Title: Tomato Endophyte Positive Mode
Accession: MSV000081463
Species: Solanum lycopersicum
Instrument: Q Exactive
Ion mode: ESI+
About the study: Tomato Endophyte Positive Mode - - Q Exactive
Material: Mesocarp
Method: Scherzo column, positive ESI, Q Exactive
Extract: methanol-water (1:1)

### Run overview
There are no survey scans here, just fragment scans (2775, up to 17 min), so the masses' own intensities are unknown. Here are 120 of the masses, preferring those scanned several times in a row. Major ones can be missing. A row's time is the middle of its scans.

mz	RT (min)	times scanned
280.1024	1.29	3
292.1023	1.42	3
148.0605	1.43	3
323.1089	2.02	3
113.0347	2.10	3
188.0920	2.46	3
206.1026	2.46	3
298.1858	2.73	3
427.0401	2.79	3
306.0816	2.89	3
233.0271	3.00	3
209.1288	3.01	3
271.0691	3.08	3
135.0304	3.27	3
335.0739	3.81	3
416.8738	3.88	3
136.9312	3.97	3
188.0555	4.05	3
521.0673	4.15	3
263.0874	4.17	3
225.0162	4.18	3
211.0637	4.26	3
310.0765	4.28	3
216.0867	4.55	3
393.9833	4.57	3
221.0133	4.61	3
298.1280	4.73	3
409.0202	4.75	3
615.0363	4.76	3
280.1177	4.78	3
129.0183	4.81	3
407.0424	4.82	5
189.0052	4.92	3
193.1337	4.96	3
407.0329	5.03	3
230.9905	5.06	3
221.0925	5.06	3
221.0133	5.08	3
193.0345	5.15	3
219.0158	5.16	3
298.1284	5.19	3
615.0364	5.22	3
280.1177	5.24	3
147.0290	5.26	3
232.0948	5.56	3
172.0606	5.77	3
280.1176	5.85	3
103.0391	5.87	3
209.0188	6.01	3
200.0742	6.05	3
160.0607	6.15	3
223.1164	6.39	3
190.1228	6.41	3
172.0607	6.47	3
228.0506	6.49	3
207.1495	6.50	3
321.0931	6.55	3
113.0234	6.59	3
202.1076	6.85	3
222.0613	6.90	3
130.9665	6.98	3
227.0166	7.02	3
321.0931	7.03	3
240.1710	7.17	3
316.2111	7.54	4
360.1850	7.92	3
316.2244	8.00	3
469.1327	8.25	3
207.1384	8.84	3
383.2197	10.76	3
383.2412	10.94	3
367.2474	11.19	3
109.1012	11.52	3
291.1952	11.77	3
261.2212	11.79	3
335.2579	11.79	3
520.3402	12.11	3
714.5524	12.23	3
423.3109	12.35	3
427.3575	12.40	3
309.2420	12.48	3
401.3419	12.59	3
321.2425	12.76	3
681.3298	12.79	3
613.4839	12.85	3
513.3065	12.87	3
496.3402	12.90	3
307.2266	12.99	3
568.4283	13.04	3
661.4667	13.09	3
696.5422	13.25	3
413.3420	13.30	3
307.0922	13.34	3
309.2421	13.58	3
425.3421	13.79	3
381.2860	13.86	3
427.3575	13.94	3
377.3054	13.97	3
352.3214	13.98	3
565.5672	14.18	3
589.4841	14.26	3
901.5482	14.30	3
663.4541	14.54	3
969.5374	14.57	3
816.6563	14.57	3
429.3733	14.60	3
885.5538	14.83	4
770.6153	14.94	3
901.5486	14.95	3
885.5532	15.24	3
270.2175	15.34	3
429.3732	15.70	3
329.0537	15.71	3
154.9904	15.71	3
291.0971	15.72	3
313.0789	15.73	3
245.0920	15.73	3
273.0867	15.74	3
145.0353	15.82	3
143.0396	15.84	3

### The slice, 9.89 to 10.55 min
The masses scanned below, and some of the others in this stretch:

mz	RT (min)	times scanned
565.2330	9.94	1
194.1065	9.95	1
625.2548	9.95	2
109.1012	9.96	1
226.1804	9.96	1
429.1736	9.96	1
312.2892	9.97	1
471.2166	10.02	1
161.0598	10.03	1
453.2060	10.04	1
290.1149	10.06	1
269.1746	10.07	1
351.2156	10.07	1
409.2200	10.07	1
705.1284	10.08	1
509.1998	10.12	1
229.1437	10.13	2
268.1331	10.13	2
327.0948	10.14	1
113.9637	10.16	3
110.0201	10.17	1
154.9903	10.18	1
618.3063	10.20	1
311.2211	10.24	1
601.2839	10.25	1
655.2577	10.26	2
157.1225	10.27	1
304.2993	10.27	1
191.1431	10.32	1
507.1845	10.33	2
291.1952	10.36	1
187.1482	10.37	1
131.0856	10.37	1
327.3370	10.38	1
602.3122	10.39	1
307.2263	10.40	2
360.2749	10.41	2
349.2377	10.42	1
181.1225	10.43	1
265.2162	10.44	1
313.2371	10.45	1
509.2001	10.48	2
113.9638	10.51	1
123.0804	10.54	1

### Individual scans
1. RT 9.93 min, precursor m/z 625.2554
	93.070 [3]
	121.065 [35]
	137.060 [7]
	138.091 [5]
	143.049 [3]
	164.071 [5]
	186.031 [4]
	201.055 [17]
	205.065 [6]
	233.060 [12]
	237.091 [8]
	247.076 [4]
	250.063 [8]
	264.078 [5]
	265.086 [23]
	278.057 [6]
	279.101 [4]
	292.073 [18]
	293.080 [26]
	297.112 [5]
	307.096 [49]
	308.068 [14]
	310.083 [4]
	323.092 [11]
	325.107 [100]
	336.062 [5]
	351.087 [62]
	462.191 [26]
Tentatively Grossamide or its isomer, COc1cc(C2Oc3c(OC)cc(C=CC(=O)NCCc4ccc(O)cc4)cc3C2C(=O)NCCc2ccc(O)cc2)ccc1O (C36H36N2O8, [M+H]+).
Assigned peaks:
- m/z 121.065 C8H9O+
- m/z 137.060 C8H9O2+
- m/z 138.091 C8H12NO+
- m/z 164.071 C9H10NO2+
- m/z 201.055 C12H9O3+
- m/z 205.065 C15H9O+
- m/z 233.060 C16H9O2+
- m/z 237.091 C16H13O2+
- m/z 265.086 C17H13O3+
- m/z 292.073 C18H12O4+•
- m/z 293.080 C18H13O4+
- m/z 297.112 C18H17O4+
- m/z 307.096 C19H15O4+
- m/z 308.068 C18H12O5+•
- m/z 323.092 C19H15O5+
- m/z 325.107 C19H17O5+
- m/z 351.087 C20H15O6+
- m/z 462.191 C27H28NO6+ (loss of C9H9NO2)
Ranked candidates for C36H36N2O8 [M+H]+:
- Grossamide or its isomer, COc1cc(C2Oc3c(OC)cc(C=CC(=O)NCCc4ccc(O)cc4)cc3C2C(=O)NCCc2ccc(O)cc2)ccc1O 54%
- COc1cc(C=C(C(=O)NCCc2ccc(O)cc2)C(=Cc2ccc(O)c(OC)c2)C(=O)NCCc2ccc(O)cc2)ccc1O 3%
- none of these 43%

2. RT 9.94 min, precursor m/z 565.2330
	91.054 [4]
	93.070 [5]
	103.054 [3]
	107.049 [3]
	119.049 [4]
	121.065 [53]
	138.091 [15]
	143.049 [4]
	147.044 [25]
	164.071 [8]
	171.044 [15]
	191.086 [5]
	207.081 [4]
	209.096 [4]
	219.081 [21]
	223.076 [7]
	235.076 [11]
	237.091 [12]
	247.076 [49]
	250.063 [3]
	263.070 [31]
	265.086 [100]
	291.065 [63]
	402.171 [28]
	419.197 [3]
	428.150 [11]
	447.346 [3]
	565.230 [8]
Tentatively O=C(C=Cc1ccc2c(c1)C(C(=O)NCCc1ccc(O)cc1)C(c1ccc(O)cc1)O2)NCCc1ccc(O)cc1 (C34H32N2O6, [M+H]+). Class: 2-arylbenzofuran flavonoids.
Assigned peaks:
- m/z 91.054 C7H7+
- m/z 93.070 C7H9+
- m/z 119.049 C8H7O+
- m/z 121.065 C8H9O+
- m/z 138.091 C8H12NO+
- m/z 143.049 C10H7O+
- m/z 147.044 C9H7O2+
- m/z 164.071 C9H10NO2+
- m/z 171.044 C11H7O2+
- m/z 191.086 C15H11+
- m/z 207.081 C15H11O+
- m/z 209.096 C15H13O+
- m/z 219.081 C16H11O+
- m/z 223.076 C15H11O2+
- m/z 235.076 C16H11O2+
- m/z 237.091 C16H13O2+
- m/z 247.076 C17H11O2+
- m/z 263.070 C17H11O3+
- m/z 265.086 C17H13O3+
- m/z 291.065 C18H11O4+
- m/z 402.171 C25H24NO4+ (loss of C9H9NO2)
- m/z 428.150 C26H22NO5+ (loss of C8H11NO)
- m/z 565.230 C34H33N2O6+ (precursor)
Ranked candidates for C34H32N2O6 [M+H]+:
- O=C(C=Cc1ccc2c(c1)C(C(=O)NCCc1ccc(O)cc1)C(c1ccc(O)cc1)O2)NCCc1ccc(O)cc1 69%
- none of these 31%

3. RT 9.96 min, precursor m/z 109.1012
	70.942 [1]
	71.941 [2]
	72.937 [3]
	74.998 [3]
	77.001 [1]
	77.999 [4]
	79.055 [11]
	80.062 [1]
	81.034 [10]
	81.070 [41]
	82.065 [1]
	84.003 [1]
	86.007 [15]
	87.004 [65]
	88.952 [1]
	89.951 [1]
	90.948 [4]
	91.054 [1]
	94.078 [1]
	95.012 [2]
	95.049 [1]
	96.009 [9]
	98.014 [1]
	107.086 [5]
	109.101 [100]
Composition C8H13+; not identified further.

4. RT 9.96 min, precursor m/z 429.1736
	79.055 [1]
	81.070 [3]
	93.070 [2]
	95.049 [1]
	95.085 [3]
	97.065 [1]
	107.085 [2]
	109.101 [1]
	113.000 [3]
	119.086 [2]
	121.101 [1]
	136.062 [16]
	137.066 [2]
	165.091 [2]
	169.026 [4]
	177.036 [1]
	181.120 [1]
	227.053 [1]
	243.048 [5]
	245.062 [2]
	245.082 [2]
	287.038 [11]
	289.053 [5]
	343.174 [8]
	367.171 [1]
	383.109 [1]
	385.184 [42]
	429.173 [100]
Likely formula C18H30O10 ([M+Na]+, ion C18H30NaO10+). A better scan would help confirm this.
Assigned peaks:
- m/z 81.070 C6H9+
- m/z 93.070 C7H9+
- m/z 95.085 C7H11+
- m/z 107.085 C8H11+
- m/z 119.086 C9H11+
- m/z 165.091 C10H13O2+
- m/z 243.048 C8H12NaO7+ (loss of C10H18O3)
- m/z 245.062 C8H14NaO7+ (loss of C10H16O3)
- m/z 287.038 C9H12NaO9+ (loss of C9H18O)
- m/z 289.053 C9H14NaO9+ (loss of C9H16O)
- m/z 343.174 C15H28NaO7+ (loss of C3H2O3)
- m/z 385.184 C17H30NaO8+ (loss of CO2)
- m/z 429.173 C18H30NaO10+ (precursor)

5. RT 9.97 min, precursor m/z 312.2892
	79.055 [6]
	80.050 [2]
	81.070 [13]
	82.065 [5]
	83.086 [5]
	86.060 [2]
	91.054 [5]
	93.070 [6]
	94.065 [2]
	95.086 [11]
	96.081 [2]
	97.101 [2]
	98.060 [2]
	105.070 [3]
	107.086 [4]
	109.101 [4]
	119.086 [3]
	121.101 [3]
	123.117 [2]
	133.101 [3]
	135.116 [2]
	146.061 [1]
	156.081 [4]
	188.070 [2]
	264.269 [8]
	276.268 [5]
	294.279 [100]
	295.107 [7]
A weak lead: SPB 19:2;O2, C19H37NO2, [M+H]+.
Assigned peaks:
- m/z 79.055 C6H7+
- m/z 81.070 C6H9+
- m/z 82.065 C5H8N+
- m/z 83.086 C6H11+
- m/z 91.054 C7H7+
- m/z 93.070 C7H9+
- m/z 95.086 C7H11+
- m/z 109.101 C8H13+
- m/z 264.269 C18H34N+ (loss of CH4O2)
- m/z 276.268 C19H34N+ (loss of 2 H2O)
- m/z 294.279 C19H36NO+ (loss of H2O)

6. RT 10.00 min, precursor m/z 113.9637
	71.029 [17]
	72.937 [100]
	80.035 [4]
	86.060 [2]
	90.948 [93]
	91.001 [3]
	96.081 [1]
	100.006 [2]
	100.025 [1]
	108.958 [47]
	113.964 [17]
Likely iron adduct ion: FeC2H4NO+.

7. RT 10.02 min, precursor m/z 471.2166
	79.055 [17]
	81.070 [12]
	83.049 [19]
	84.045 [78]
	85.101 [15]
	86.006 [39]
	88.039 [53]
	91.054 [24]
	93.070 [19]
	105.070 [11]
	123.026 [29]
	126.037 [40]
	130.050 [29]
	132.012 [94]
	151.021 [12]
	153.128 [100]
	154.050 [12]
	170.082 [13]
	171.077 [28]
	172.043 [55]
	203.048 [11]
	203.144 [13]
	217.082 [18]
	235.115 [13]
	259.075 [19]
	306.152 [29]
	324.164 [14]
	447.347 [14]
Low-mass fragments fit 171.077 C7H11N2O3+, 170.082 C8H12NO3+, 154.050 C7H8NO3+, 153.128 C10H17O+, 130.050 C5H8NO3+, 105.070 C8H9+, 93.070 C7H9+, 91.054 C7H7+, 88.039 C3H6NO2+, 85.101 C6H13+, 84.045 C4H6NO+, 83.049 C5H7O+, 81.070 C6H9+, 79.055 C6H7+. Commonly read as 91.054 (benzyl or tropylium), 84.045 (glutamate or glutamine fragment), though other structures fit. Tentative formulas, best first: C22H35N2O7S+ 0.46.

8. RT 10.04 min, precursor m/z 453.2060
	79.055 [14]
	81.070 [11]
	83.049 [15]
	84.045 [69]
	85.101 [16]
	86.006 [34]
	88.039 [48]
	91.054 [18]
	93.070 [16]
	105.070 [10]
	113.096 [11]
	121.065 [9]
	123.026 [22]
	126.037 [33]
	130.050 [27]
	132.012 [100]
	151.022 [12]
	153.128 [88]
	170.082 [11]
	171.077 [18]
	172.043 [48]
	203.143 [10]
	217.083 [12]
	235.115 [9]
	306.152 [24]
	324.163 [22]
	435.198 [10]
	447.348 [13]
Losses from the precursor: C5H7NO3 to 324.163. Tentative formulas, best first: C22H33N2O6S+ 0.55. Top candidate: [M+H]+ of C22H32N2O6S. Under C22H33N2O6S+: assigned product ions: 435.198 C22H31N2O5S+, 324.163 C17H26NO3S+, 306.152 C17H24NO2S+, 235.115 C14H19OS+, 217.083 C8H13N2O5+, 203.143 C14H19O+, 172.043 C7H10NO2S+, 171.077 C7H11N2O3+, 170.082 C8H12NO3+, 153.128 C10H17O+, 151.022 C8H7OS+, 132.012 C4H6NO2S+, 130.050 C5H8NO3+, 126.037 C6H8NS+, 123.026 C7H7S+, 121.065 C8H9O+, 113.096 C7H13O+, 105.070 C8H9+, 93.070 C7H9+, 91.054 C7H7+, 88.039 C3H6NO2+, 86.006 C3H4NS+, 85.101 C6H13+, 84.045 C4H6NO+, 83.049 C5H7O+, 81.070 C6H9+, 79.055 C6H7+.

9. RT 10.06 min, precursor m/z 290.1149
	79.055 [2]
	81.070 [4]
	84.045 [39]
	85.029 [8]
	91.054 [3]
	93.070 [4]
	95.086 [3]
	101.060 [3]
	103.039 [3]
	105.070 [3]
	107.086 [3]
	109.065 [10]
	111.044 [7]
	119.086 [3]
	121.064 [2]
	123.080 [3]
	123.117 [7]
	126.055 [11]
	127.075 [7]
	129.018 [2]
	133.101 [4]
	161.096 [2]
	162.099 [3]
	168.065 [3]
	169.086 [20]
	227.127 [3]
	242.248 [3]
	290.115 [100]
Tentatively N-trans-cinnamoyltyramine, O=C(C=Cc1ccccc1)NCCc1ccc(O)cc1 (C17H17NO2, [M+Na]+). Class: Cinnamic acids and derivatives. This ion alone may not settle the call.
Assigned peaks:
- m/z 79.055 C6H7+
- m/z 81.070 C6H9+
- m/z 84.045 C4H6NO+
- m/z 85.029 C4H5O2+
- m/z 91.054 C7H7+ (loss of C10H10NNaO2)
- m/z 93.070 C7H9+ (loss of C10H8NNaO2)
- m/z 95.086 C7H11+ (loss of C10H6NNaO2)
- m/z 101.060 C5H9O2+ (loss of C12H8NNa)
- m/z 105.070 C8H9+ (loss of C9H8NNaO2)
- m/z 107.086 C8H11+ (loss of C9H6NNaO2)
- m/z 109.065 C7H9O+ (loss of C10H8NNaO)
- m/z 111.044 C6H7O2+ (loss of C11H10NNa)
- m/z 119.086 C9H11+ (loss of C8H6NNaO2)
- m/z 121.064 C8H9O+ (loss of C9H8NNaO)
- m/z 123.080 C8H11O+ (loss of C9H6NNaO)
- m/z 126.055 C6H8NO2+ (loss of C11H9Na)
- m/z 127.075 C7H11O2+ (loss of C10H6NNa)
- m/z 133.101 C10H13+ (loss of C7H4NNaO2)
- m/z 161.096 C11H13O+ (loss of C6H4NNaO)
- m/z 169.086 C10H12NNa+•
- m/z 290.115 C17H17NNaO2+ (precursor)

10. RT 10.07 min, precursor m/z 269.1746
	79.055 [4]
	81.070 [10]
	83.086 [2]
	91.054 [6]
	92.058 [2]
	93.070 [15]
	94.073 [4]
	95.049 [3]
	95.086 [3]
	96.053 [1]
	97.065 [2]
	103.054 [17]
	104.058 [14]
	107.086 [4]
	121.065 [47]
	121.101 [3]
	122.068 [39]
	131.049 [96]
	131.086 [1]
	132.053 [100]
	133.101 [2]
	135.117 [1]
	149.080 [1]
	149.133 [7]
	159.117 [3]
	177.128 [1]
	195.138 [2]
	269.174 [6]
Composition C15H25O4+; not identified further. A better scan would help confirm this.
Assigned peaks:
- m/z 79.055 C6H7+ (loss of C9H18O4)
- m/z 81.070 C6H9+ (loss of C9H16O4)
- m/z 91.054 C7H7+ (loss of C8H18O4)
- m/z 93.070 C7H9+ (loss of C8H16O4)
- m/z 103.054 C8H7+
- m/z 107.086 C8H11+ (loss of C7H14O4)
- m/z 121.065 C8H9O+ (loss of C7H16O3)
- m/z 131.049 C9H7O+
- m/z 149.133 C11H17+ (loss of C4H8O4)
- m/z 269.174 C15H25O4+ (precursor)

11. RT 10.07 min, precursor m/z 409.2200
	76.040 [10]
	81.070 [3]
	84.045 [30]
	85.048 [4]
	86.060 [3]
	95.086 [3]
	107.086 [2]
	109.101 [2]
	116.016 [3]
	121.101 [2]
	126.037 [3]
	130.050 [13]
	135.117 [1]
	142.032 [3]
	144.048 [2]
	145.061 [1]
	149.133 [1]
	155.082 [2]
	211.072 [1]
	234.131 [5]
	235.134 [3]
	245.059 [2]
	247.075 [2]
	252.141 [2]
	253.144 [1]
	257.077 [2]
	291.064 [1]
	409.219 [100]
Best ion formula, uncertain: C20H34NaO7+. This spectrum alone may not be enough to confirm it.

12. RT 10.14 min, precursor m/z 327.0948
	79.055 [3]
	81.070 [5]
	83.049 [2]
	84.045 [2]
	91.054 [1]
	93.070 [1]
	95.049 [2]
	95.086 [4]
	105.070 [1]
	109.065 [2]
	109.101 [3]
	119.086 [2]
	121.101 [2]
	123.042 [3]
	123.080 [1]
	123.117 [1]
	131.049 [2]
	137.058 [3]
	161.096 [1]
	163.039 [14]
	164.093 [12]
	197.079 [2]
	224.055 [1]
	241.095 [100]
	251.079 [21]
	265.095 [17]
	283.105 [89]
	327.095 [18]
Likely formula C15H16N2O5 ([M+Na]+, ion C15H16N2NaO5+).
Assigned peaks:
- m/z 81.070 C6H9+
- m/z 163.039 C9H7O3+ (loss of C6H9N2NaO2)
- m/z 241.095 C12H14N2NaO2+ (loss of C3H2O3)
- m/z 251.079 C13H12N2NaO2+ (loss of C2H4O3)
- m/z 265.095 C14H14N2NaO2+ (loss of CH2O3)
- m/z 283.105 C14H16N2NaO3+ (loss of CO2)
- m/z 327.095 C15H16N2NaO5+ (precursor)
Ranked candidates for C15H16N2O5 [M+Na]+:
- COC(=O)C(Cc1c[nH]c2ccccc12)NC(=O)CC(=O)O (in silico) 17%
- none of these 83%

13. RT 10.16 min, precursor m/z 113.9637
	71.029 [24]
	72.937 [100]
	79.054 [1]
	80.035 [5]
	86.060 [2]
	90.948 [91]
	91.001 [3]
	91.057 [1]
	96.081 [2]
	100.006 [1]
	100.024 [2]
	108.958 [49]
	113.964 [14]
Likely iron adduct ion: FeC2H4NO+.

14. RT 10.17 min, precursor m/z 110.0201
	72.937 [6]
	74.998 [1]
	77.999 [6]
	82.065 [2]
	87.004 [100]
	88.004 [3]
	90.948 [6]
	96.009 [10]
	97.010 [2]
Likely inorganic or metal-containing ion.

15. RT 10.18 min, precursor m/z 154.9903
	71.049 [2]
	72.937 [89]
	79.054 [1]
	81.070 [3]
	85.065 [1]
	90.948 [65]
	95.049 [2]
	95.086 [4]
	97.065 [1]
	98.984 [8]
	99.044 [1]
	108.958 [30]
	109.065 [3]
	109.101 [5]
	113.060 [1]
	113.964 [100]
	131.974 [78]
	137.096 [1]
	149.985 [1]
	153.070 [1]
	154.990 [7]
Likely inorganic or metal-containing ion.

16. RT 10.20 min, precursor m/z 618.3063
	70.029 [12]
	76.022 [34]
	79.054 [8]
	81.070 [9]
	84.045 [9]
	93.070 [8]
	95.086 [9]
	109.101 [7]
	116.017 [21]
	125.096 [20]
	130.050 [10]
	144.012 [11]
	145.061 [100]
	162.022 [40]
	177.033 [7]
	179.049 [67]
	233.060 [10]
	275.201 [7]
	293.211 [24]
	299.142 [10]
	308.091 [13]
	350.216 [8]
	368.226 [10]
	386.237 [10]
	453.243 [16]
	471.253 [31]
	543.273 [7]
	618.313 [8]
Best ion formula, uncertain: C28H48N3O10S+.
Assigned peaks:
- m/z 70.029 C3H4NO+
- m/z 76.022 C2H6NS+
- m/z 79.054 C6H7+
- m/z 81.070 C6H9+
- m/z 84.045 C4H6NO+
- m/z 93.070 C7H9+
- m/z 95.086 C7H11+
- m/z 109.101 C8H13+
- m/z 116.017 C4H6NOS+
- m/z 125.096 C8H13O+
- m/z 130.050 C5H8NO3+
- m/z 144.012 C5H6NO2S+
- m/z 145.061 C5H9N2O3+
- m/z 162.022 C5H8NO3S+
- m/z 275.201 C18H27O2+
- m/z 293.211 C18H29O3+
- m/z 350.216 C20H32NO2S+
- m/z 368.226 C20H34NO3S+
- m/z 471.253 C23H39N2O6S+ (loss of C5H9NO4)
- m/z 543.273 C26H43N2O8S+ (loss of C2H5NO2)
- m/z 618.313 C28H48N3O10S+ (precursor)

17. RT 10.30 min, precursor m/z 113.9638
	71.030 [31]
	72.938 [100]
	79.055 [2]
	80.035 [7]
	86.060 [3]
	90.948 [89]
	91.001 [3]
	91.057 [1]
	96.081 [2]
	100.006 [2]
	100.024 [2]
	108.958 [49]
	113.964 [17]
Likely iron adduct ion: FeC2H4NO+.

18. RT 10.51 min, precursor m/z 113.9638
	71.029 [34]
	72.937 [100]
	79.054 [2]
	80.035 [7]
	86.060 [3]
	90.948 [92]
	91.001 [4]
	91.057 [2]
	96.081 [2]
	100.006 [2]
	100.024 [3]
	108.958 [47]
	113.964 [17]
Likely iron adduct ion: FeC2H4NO+.

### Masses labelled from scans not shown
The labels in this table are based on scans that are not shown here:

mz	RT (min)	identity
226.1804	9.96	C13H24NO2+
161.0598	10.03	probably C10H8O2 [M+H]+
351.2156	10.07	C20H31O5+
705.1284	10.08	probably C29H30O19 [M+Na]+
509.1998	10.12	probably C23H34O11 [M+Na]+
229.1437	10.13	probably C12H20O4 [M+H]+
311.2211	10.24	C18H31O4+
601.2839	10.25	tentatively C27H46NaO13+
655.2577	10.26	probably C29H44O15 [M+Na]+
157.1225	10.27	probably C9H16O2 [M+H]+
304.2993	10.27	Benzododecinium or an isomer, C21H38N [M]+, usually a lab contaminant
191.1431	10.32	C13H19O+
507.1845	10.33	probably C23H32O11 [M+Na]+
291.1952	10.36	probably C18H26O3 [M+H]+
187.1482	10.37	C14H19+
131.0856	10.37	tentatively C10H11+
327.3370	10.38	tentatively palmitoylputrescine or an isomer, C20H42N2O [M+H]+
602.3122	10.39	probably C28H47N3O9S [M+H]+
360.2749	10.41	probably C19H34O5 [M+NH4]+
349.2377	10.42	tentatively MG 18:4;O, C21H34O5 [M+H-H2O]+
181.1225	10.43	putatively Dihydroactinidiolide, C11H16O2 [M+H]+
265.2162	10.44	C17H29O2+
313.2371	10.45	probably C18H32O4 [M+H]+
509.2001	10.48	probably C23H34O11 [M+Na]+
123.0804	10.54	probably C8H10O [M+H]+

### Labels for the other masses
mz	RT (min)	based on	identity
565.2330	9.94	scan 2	tentatively O=C(C=Cc1ccc2c(c1)C(C(=O)NCCc1ccc(O)cc1)C(c1ccc(O)cc1)O2)NCCc1ccc(O)cc1, C34H32N2O6 [M+H]+
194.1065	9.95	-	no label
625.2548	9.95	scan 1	tentatively Grossamide or its isomer, C36H36N2O8 [M+H]+
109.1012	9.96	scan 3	probably C8H13+
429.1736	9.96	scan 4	probably C18H30O10 [M+Na]+
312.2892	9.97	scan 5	tentatively SPB 19:2;O2, C19H37NO2 [M+H]+
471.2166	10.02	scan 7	no label
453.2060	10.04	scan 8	no label
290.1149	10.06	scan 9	tentatively N-trans-cinnamoyltyramine, C17H17NO2 [M+Na]+
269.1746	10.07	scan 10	probably C15H25O4+
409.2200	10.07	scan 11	tentatively C20H34NaO7+
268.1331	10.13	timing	probably [M+H]+ of the molecule that gives 290.1149 (tentatively N-trans-cinnamoyltyramine)
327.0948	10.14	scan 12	probably C15H16N2O5 [M+Na]+
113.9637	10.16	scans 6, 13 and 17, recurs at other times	probably an iron adduct ion (perhaps background, or a peak's tail)
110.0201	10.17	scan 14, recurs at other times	probably an inorganic or metal-containing ion (perhaps background, or a peak's tail)
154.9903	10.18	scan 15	probably an inorganic or metal-containing ion
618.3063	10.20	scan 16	tentatively C28H48N3O10S+
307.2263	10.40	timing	probably [M+H-2H2O]+ of the molecule that gives 360.2749 (C19H34O5)
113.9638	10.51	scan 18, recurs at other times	probably an iron adduct ion (perhaps background, or a peak's tail)

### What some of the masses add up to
- At 10.06 min, 2 masses probably come from one molecule, tentatively N-trans-cinnamoyltyramine (C17H17NO2): 290.1149 [M+Na]+ and 268.1331 [M+H]+.
- At 10.41 min, 2 masses probably come from one molecule, C19H34O5: 360.2749 [M+NH4]+ and 307.2263 [M+H-2H2O]+.